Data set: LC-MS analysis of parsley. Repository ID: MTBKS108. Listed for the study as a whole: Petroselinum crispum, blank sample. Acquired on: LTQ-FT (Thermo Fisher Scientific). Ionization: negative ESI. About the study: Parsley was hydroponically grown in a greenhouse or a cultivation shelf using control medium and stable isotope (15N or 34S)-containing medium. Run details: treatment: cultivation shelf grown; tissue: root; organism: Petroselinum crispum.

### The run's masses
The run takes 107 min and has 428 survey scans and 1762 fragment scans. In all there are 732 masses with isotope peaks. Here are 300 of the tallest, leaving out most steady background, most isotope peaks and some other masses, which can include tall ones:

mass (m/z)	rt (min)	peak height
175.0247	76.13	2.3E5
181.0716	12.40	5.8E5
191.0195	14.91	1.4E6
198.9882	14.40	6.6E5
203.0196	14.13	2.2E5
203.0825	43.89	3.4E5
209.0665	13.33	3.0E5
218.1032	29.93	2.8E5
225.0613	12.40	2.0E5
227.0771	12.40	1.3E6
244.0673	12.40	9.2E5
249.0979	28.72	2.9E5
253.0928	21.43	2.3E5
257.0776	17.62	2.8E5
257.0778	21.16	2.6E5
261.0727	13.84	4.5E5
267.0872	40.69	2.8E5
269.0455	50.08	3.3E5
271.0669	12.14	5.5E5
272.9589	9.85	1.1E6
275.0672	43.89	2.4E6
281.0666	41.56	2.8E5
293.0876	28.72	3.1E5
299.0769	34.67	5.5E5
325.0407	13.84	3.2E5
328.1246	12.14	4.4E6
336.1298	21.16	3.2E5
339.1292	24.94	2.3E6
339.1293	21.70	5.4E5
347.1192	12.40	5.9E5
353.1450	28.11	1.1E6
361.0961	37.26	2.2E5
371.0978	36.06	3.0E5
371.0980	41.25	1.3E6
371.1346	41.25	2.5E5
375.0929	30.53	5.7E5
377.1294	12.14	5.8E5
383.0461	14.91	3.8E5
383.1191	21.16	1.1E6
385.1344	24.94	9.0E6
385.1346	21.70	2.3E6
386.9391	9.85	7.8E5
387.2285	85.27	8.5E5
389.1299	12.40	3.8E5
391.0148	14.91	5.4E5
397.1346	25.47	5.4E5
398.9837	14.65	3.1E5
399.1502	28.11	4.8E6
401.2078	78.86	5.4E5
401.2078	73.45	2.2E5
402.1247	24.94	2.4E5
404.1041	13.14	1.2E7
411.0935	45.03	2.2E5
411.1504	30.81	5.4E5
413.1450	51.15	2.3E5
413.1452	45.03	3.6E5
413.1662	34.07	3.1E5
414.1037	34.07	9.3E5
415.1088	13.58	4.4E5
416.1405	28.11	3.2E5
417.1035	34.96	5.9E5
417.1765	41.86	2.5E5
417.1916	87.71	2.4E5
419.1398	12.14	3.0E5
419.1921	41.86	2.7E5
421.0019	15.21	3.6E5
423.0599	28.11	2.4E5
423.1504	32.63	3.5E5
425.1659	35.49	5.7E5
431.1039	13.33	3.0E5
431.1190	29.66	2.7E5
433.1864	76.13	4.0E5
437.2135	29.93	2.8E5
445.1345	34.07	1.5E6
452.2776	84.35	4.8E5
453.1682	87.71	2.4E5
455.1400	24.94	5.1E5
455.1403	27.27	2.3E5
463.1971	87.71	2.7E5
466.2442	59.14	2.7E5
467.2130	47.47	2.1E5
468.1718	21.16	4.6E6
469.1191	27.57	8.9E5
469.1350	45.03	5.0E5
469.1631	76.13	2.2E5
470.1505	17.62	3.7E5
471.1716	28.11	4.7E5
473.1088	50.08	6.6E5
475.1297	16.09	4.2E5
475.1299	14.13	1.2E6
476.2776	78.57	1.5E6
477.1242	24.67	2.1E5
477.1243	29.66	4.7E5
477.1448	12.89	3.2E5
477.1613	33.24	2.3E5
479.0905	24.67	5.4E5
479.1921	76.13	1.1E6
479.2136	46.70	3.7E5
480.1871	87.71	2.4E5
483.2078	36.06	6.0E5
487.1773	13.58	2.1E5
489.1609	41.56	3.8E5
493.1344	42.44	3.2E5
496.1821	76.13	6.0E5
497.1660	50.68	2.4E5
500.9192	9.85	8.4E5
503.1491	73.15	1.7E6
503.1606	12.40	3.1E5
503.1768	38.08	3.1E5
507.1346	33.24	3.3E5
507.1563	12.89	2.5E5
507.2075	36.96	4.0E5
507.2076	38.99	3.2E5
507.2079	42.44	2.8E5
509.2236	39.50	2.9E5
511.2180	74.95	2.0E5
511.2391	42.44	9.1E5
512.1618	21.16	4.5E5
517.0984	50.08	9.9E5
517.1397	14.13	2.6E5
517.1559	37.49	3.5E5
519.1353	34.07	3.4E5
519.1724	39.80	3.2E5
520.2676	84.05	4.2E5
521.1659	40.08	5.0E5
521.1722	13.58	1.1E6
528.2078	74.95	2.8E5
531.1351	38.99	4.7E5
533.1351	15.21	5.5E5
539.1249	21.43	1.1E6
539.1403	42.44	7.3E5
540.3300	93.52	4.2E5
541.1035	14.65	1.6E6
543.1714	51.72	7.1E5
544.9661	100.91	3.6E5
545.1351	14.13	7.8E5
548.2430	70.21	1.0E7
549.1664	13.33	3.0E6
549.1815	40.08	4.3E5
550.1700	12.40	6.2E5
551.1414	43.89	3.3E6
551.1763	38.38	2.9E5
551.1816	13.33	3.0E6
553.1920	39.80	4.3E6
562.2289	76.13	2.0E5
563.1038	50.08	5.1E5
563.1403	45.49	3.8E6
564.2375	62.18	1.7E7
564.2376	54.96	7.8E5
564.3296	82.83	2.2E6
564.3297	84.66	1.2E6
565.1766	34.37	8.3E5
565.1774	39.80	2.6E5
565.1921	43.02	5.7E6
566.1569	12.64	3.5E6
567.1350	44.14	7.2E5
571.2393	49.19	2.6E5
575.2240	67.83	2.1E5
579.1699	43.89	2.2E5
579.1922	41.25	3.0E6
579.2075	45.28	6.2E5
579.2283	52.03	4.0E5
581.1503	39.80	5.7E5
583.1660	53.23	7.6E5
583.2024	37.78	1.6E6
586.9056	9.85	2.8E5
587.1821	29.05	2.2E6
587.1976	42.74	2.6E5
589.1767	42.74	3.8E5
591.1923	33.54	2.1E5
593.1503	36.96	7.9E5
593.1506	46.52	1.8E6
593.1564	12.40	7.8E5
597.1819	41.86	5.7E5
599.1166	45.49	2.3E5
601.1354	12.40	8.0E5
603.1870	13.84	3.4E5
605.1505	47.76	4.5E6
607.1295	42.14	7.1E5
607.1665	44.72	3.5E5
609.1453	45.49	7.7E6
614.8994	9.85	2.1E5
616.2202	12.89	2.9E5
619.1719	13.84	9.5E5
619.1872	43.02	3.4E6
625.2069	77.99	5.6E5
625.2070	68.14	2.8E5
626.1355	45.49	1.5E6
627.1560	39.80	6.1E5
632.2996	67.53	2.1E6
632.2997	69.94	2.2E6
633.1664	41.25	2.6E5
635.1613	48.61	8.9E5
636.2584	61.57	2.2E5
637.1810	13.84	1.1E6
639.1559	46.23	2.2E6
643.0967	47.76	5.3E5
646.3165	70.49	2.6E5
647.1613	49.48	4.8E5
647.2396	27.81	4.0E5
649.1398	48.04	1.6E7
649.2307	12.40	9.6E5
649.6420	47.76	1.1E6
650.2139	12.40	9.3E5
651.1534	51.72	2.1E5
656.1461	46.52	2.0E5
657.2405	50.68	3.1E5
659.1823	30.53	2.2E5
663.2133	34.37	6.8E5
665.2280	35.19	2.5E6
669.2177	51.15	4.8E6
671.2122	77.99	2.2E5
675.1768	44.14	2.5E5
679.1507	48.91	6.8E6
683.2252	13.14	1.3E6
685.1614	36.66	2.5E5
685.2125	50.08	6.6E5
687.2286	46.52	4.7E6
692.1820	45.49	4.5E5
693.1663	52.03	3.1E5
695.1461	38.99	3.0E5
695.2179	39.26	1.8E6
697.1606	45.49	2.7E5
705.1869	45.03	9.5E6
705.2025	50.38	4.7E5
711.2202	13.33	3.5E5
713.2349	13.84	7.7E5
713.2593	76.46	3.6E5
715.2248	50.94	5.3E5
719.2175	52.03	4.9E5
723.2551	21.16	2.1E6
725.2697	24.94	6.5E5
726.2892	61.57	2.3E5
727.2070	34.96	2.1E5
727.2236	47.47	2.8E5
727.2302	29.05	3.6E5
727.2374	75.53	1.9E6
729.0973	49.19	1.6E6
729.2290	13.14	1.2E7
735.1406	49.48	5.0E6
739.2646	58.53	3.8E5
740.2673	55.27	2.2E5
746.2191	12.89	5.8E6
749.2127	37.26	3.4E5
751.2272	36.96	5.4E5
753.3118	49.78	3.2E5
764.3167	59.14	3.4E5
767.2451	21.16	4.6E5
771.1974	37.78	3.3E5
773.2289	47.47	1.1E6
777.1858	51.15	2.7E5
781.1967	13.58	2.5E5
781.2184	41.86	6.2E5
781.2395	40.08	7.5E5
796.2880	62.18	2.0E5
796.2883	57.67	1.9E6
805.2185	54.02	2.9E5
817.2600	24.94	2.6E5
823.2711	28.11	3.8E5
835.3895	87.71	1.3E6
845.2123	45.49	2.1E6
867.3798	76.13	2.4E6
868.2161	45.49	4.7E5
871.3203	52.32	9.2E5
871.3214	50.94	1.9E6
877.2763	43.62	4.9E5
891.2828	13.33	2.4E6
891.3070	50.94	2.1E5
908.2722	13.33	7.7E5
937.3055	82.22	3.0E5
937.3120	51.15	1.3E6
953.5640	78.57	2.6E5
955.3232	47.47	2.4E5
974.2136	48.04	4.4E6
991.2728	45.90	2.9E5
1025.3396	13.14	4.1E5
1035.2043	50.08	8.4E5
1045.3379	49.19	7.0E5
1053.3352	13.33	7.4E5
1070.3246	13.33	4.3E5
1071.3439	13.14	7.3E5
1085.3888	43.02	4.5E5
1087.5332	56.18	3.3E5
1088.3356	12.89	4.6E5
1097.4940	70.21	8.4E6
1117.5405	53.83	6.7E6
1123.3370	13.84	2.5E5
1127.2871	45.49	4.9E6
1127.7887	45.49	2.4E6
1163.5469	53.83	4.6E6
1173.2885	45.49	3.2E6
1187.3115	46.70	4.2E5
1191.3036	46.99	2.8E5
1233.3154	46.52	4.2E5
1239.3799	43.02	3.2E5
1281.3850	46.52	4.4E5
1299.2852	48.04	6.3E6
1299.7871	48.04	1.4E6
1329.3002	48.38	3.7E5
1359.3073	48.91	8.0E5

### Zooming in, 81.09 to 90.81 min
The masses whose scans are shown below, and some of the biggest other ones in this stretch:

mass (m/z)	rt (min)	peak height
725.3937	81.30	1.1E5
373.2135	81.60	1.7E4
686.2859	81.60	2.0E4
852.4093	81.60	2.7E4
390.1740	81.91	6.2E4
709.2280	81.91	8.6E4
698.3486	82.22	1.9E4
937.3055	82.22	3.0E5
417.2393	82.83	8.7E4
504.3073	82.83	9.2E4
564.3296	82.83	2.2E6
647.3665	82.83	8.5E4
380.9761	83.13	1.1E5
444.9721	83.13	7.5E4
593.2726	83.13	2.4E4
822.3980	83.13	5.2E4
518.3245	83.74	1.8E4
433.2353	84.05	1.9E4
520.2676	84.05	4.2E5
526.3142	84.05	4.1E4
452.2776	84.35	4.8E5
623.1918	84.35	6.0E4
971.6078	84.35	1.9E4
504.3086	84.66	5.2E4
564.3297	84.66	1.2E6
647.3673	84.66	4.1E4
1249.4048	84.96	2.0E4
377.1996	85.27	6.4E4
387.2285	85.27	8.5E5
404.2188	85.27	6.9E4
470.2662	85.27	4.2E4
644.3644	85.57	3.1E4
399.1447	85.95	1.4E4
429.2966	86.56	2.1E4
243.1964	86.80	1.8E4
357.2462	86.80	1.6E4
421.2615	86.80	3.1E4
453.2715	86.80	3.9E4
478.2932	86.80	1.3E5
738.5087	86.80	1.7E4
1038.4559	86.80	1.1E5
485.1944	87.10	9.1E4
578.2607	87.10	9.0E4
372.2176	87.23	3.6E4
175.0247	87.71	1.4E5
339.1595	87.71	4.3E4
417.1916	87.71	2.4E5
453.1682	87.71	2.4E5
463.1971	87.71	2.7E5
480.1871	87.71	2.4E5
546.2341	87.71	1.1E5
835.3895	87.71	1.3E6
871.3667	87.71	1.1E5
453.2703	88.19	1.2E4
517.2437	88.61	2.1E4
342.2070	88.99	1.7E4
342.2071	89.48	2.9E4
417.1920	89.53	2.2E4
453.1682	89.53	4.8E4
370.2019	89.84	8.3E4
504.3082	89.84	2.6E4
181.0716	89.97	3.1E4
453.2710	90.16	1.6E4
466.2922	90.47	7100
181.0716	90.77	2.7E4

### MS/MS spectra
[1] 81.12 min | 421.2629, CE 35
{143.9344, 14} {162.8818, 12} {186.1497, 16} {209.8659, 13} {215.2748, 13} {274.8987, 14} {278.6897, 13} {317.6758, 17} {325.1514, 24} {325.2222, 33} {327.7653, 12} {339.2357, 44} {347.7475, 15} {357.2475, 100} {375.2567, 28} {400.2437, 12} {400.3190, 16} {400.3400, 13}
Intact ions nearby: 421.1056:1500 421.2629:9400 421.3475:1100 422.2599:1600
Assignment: Precursor loses CH2O2 to 375.2567, CH2O2 + H2O to 357.2475.

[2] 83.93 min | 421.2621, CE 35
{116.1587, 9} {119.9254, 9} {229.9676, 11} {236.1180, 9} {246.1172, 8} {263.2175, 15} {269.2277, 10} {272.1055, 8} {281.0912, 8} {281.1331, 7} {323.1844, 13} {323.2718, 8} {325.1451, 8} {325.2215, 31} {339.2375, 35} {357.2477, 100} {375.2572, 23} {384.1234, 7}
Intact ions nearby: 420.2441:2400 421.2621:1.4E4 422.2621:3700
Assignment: Precursor loses CH2O2 to 375.2572. Candidate ion formulas, none certain: C21H41O6S- 0.16.

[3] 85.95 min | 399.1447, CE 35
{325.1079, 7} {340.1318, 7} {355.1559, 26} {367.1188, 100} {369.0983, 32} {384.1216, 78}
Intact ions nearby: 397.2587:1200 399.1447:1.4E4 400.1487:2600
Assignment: Best ion formula, uncertain: C22H23O7-.
Peak assignments:
  325.1079 C19H17O5- loss of C3H6O2
  355.1559 C21H23O5- loss of CO2
  367.1188 C21H19O6- loss of CH4O
  369.0983 C20H17O7- loss of C2H6
  384.1216 C21H20O7-•

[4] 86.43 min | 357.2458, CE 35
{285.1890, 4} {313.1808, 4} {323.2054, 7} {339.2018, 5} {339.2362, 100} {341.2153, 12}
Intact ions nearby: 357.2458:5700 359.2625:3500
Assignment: Precursor loses H2O to 339.2362. Candidate ion formulas, none certain: C20H37O3S- 0.29.

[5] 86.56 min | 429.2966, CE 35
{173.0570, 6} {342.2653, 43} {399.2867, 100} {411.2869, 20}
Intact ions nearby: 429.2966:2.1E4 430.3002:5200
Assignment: Best ion formula, uncertain: C22H41N2O6-.
Peak assignments:
  173.0570 C6H9N2O4-
  342.2653 C19H36NO4- loss of C3H5NO2
  399.2867 C21H39N2O5- loss of CH2O
  411.2869 C22H39N2O5- loss of H2O

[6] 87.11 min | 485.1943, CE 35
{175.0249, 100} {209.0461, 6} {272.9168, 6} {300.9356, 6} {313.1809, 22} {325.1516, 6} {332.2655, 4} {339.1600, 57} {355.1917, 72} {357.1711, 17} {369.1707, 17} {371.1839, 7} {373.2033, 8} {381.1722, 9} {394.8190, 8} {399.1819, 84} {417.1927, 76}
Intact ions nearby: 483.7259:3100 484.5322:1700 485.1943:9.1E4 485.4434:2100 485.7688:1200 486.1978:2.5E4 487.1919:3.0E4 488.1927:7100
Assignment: Candidate ion formulas, none certain: C23H34O9P- 0.77; C24H34ClO8- 0.20. The first would be C23H35O9P as [M-H]-. Assuming C23H34O9P-: assigned product ions: 399.1819 C23H27O6-, 381.1722 C23H25O5-, 373.2033 C22H29O5-, 369.1707 C22H25O5-, 357.1711 C21H25O5-, 355.1917 C22H27O4-, 339.1600 C21H23O4-, 313.1809 C20H25O3-, 209.0461 C10H9O5-, 175.0249 C6H7O6-.

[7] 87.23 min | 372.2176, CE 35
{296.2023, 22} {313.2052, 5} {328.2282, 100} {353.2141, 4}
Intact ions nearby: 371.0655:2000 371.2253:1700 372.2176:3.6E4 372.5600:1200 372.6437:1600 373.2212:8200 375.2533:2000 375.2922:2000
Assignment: Best ion formula, uncertain: C22H30NO4-.
Peak assignments:
  296.2023 C20H26NO- loss of C2H4O3
  328.2282 C21H30NO2- loss of CO2

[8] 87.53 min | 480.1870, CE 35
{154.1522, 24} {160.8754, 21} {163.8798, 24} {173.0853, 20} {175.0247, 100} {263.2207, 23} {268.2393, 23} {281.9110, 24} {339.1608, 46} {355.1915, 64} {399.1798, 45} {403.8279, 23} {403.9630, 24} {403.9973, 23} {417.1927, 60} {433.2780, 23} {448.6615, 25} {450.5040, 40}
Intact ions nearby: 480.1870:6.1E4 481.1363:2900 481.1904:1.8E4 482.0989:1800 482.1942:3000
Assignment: Candidate ion formulas, none certain: C23H30NO10- 0.60. The first would be C23H31NO10 as [M-H]-. Assuming C23H30NO10-: assigned product ions: 355.1915 C22H27O4-, 339.1608 C21H23O4-, 175.0247 C6H7O6-.

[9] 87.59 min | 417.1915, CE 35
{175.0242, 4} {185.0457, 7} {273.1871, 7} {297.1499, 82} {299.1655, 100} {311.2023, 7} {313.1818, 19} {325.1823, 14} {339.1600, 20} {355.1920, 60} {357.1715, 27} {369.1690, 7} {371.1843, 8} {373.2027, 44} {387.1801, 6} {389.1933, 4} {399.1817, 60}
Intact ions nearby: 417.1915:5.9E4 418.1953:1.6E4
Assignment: Composition C23H29O7-; not identified further.
Peak assignments:
  175.0242 C6H7O6-
  185.0457 C8H9O5-
  273.1871 C18H25O2- loss of C5H4O5
  297.1499 C19H21O3- loss of C4H8O4
  299.1655 C19H23O3- loss of C4H6O4
  311.2023 C21H27O2- loss of C2H2O5
  313.1818 C20H25O3- loss of C3H4O4
  325.1823 C21H25O3- loss of C2H4O4
  339.1600 C21H23O4- loss of C2H6O3
  355.1920 C22H27O4- loss of CH2O3
  357.1715 C21H25O5- loss of C2H4O2
  373.2027 C22H29O5- loss of CO2
  387.1801 C22H27O6- loss of CH2O
  399.1817 C23H27O6- loss of H2O

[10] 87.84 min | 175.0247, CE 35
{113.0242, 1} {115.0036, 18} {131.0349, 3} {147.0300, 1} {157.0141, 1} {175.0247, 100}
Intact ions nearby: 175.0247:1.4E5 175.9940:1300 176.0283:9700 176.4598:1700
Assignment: Composition C6H7O6-; not identified further.
Peak assignments:
  113.0242 C5H5O3- loss of CH2O3
  115.0036 C4H3O4- loss of C2H4O2
  131.0349 C5H7O4- loss of CO2
  147.0300 C5H7O5- loss of CO
  157.0141 C6H5O5- loss of H2O
  175.0247 C6H7O6- precursor

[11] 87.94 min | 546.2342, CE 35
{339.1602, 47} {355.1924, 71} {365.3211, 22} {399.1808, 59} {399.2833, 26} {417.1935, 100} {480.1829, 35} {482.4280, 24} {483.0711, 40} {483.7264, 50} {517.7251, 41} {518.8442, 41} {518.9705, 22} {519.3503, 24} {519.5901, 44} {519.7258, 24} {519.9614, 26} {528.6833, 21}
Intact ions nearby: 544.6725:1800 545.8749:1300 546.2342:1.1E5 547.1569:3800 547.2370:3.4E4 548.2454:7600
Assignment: Precursor loses C5H7NO3 to 417.1935. Candidate ion formulas, none certain: C28H36NO10- 0.18.

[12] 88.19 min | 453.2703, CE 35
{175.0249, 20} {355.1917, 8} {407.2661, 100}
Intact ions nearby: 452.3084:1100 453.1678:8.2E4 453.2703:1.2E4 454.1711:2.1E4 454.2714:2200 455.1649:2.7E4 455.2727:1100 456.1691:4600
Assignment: Precursor loses CH2O2 to 407.2661. Candidate ion formulas, none certain: C21H41O10- 0.86; C22H37N4O6- 0.14. Assuming C21H41O10-: peaks explained: 407.2661 C20H39O8-, 175.0249 C6H7O6-. The spectrum may be mixed.

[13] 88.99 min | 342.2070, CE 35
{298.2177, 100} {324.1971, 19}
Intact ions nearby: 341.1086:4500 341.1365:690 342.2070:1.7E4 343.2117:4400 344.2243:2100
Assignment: Best ion formula, uncertain: C21H28NO3-.
Peak assignments:
  298.2177 C20H28NO- loss of CO2
  324.1971 C21H26NO2- loss of H2O

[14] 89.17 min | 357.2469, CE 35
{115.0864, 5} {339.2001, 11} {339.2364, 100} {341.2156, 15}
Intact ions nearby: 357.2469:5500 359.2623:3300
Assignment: Precursor loses H2O to 339.2364. Candidate ion formulas, none certain: C20H37O3S- 0.44.

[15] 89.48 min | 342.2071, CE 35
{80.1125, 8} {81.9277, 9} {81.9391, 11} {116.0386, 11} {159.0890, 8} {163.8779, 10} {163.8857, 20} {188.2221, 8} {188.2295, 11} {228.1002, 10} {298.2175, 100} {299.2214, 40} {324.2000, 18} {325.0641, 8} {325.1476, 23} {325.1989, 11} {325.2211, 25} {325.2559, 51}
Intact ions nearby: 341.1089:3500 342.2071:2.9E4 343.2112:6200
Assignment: Best ion formula, uncertain: C21H28NO3-. Much of the strong signal is not assigned to this ion.

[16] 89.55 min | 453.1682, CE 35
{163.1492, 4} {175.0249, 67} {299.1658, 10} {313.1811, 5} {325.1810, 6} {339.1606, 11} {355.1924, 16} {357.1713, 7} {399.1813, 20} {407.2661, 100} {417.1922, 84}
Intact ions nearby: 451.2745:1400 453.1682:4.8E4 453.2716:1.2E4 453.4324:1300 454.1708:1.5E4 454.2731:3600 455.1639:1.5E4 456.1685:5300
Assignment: Precursor loses HCl to 417.1922, H3PO4 to 355.1924.

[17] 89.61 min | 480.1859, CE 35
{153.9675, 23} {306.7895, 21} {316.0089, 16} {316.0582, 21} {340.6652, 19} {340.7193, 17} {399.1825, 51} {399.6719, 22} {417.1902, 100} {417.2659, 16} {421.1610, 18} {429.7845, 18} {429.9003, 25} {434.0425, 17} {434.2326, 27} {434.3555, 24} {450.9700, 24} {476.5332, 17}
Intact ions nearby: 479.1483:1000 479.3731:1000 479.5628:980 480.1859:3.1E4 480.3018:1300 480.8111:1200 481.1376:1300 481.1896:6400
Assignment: This mass peaks at the same time as that of scan 9, and the two masses fit one molecule, C23H30O7, as [M-H]- there and [M+NO3]- here. Going by this scan only: Candidate ion formulas, none certain: C23H30NO10- 0.18.

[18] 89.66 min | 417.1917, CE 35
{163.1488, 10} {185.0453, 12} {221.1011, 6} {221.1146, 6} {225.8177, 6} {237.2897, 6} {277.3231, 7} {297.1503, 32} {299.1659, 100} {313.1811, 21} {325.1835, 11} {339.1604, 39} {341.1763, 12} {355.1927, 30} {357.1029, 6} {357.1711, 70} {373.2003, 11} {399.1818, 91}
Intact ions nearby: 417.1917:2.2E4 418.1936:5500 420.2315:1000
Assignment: Composition C23H29O7-; not identified further.
Peak assignments:
  163.1488 C12H19-
  185.0453 C8H9O5-
  297.1503 C19H21O3- loss of C4H8O4
  299.1659 C19H23O3- loss of C4H6O4
  313.1811 C20H25O3- loss of C3H4O4
  339.1604 C21H23O4- loss of C2H6O3
  341.1763 C21H25O4- loss of C2H4O3
  355.1927 C22H27O4- loss of CH2O3
  357.1711 C21H25O5- loss of C2H4O2
  399.1818 C23H27O6- loss of H2O

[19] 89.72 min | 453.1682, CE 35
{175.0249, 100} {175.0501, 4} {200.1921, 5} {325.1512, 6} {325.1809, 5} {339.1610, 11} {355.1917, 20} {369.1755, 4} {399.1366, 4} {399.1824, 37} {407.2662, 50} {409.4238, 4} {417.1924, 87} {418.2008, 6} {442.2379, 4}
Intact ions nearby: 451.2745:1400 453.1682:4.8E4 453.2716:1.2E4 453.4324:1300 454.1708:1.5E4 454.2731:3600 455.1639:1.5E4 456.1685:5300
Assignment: Best ion formula, uncertain: C23H30ClO7-. A better scan would help confirm this.
Peak assignments:
  175.0249 C6H7O6-
  325.1809 C21H25O3- loss of C2H5ClO4
  339.1610 C21H23O4-
  355.1917 C22H27O4- loss of CH3ClO3
  399.1366 C23H24ClO4- loss of 3 H2O
  399.1824 C23H27O6-
  417.1924 C23H29O7- loss of HCl

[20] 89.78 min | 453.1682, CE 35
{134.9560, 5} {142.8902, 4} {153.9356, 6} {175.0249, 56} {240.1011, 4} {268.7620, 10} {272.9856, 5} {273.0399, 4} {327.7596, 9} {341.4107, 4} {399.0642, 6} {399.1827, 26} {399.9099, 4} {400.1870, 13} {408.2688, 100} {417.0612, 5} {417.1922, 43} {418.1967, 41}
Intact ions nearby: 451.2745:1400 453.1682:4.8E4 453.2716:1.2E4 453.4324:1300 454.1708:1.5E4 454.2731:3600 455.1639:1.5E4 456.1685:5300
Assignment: Best ion formula, uncertain: C23H30ClO7-.

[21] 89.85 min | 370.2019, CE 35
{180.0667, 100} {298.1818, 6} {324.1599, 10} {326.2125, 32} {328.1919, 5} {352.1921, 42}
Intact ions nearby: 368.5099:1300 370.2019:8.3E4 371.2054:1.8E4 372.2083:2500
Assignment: Best ion formula, uncertain: C22H28NO4-.
Peak assignments:
  180.0667 C9H10NO3- loss of C13H18O
  298.1818 C19H24NO2- loss of C3H4O2
  324.1599 C20H22NO3- loss of C2H6O
  326.2125 C21H28NO2- loss of CO2
  328.1919 C20H26NO3- loss of C2H2O
  352.1921 C22H26NO3- loss of H2O

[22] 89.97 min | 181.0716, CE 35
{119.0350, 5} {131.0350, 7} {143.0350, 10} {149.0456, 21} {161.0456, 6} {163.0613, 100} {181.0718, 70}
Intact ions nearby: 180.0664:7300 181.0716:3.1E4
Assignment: [M-H]- of C6H14O6; probably Mannitol, OCC(O)C(O)C(O)C(O)CO or a near isomer. Likely class: Organooxygen compounds.
Peak assignments:
  119.0350 C4H7O4- loss of C2H6O2
  131.0350 C5H7O4-
  149.0456 C5H9O5- loss of CH4O
  163.0613 C6H11O5- loss of H2O
  181.0718 C6H13O6- precursor

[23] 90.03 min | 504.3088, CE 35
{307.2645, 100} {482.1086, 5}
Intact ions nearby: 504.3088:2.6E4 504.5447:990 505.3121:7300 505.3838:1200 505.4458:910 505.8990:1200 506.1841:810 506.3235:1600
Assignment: Candidate ion formulas, none certain: C25H47NO7P- 0.60. The first would be C25H48NO7P as [M-H]-.

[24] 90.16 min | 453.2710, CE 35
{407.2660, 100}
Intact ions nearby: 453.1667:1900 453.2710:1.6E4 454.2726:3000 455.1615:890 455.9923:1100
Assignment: Precursor loses CH2O2 to 407.2660. Candidate ion formulas, none certain: C21H41O10- 0.63; C22H37N4O6- 0.34.

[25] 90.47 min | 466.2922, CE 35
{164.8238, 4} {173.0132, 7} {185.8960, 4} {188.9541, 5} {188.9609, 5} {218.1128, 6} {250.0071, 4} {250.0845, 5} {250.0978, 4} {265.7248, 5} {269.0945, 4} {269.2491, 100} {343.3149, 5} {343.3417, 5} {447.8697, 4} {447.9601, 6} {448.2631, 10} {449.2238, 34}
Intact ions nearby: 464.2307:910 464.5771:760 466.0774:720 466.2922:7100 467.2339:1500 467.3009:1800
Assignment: Best ion formula, uncertain: C22H45NO7P-. A better scan would help confirm this.
Peak assignments:
  250.0845 C9H17NO5P-
  269.2491 C17H33O2- loss of C5H12NO5P

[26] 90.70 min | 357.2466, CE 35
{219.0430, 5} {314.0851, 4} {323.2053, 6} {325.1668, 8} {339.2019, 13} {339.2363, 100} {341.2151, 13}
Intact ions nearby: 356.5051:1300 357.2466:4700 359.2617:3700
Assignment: Precursor loses H2O to 339.2363. Candidate ion formulas, none certain: C20H37O3S- 0.37.

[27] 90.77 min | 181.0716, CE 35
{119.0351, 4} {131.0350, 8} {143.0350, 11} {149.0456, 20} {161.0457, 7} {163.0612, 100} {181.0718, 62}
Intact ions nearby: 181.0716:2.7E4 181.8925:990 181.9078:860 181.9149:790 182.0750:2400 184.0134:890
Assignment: [M-H]- of C6H14O6; probably Mannitol, OCC(O)C(O)C(O)C(O)CO or a near isomer. Likely class: Organooxygen compounds.
Peak assignments:
  119.0351 C4H7O4- loss of C2H6O2
  131.0350 C5H7O4-
  149.0456 C5H9O5- loss of CH4O
  163.0612 C6H11O5- loss of H2O
  181.0718 C6H13O6- precursor

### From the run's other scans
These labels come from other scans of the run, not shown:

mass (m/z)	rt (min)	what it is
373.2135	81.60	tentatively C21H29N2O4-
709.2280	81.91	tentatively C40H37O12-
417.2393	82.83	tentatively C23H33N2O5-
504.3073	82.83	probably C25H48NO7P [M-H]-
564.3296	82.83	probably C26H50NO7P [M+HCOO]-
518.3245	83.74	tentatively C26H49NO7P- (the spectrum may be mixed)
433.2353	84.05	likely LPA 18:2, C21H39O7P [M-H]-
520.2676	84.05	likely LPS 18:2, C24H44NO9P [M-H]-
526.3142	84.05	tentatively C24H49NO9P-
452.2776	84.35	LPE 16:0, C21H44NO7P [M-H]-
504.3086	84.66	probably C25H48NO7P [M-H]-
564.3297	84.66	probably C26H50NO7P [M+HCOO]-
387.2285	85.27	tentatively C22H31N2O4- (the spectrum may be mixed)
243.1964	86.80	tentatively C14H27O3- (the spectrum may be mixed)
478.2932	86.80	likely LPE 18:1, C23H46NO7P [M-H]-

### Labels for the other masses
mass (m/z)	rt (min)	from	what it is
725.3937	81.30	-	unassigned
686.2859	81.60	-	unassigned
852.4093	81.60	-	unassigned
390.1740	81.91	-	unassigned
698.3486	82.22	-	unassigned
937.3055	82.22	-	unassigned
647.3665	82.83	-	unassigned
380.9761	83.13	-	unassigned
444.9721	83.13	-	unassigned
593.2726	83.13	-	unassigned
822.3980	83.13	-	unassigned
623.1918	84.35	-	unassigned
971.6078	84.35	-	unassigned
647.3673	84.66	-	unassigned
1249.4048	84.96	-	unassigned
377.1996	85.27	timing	probably [M+Cl]- of the molecule that gives 387.2285 (tentatively C21H30N2O2)
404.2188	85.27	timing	probably [M+NO3]- of the molecule that gives 387.2285 (tentatively C21H30N2O2)
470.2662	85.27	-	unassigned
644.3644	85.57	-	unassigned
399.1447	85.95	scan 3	tentatively C22H23O7-
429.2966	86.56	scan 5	tentatively C22H41N2O6-
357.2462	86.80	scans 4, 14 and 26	unassigned
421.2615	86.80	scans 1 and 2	unassigned
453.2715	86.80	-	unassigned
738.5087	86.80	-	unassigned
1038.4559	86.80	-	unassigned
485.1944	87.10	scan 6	unassigned
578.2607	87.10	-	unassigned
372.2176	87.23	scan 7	tentatively C22H30NO4-
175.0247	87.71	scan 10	C6H7O6-
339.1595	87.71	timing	probably an in-source fragment of the molecule that gives 417.1916 (C23H30O7)
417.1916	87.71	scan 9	C23H29O7-, which with 463.1971, 453.1682, 480.1871 and 339.1595 fits [M-H]- of C23H30O7
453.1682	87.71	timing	probably [M+Cl]- of the molecule that gives 417.1916 (C23H30O7)
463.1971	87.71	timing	probably [M+HCOO]- of the molecule that gives 417.1916 (C23H30O7)
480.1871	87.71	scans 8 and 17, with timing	probably [M+NO3]- of the molecule that gives 417.1916 (C23H30O7)
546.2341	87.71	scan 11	unassigned
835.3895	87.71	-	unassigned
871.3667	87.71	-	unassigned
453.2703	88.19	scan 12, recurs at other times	unassigned (perhaps background, or a peak's tail)
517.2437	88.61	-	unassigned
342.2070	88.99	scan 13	tentatively C21H28NO3-
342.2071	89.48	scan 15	tentatively C21H28NO3- (the spectrum may be mixed)
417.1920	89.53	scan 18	C23H29O7-
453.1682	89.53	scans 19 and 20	tentatively C23H30ClO7-
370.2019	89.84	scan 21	tentatively C22H28NO4-
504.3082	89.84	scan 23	unassigned
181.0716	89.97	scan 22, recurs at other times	likely Mannitol or an isomer, C6H14O6 [M-H]- (perhaps background, or a peak's tail)
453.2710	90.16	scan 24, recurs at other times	unassigned (perhaps background, or a peak's tail)
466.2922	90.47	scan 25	tentatively C22H45NO7P-
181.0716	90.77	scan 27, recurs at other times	likely Mannitol or an isomer, C6H14O6 [M-H]- (perhaps background, or a peak's tail)

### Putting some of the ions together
- At 85.27 min, 3 masses probably come from one molecule, C21H30N2O2: 387.2285 [M+HCOO]-, 377.1996 [M+Cl]- and 404.2188 [M+NO3]-.
- At 87.71 min, 5 masses probably come from one molecule, C23H30O7: 417.1916 [M-H]-, 463.1971 [M+HCOO]-, 453.1682 [M+Cl]-, 480.1871 [M+NO3]- and 339.1595 fragment.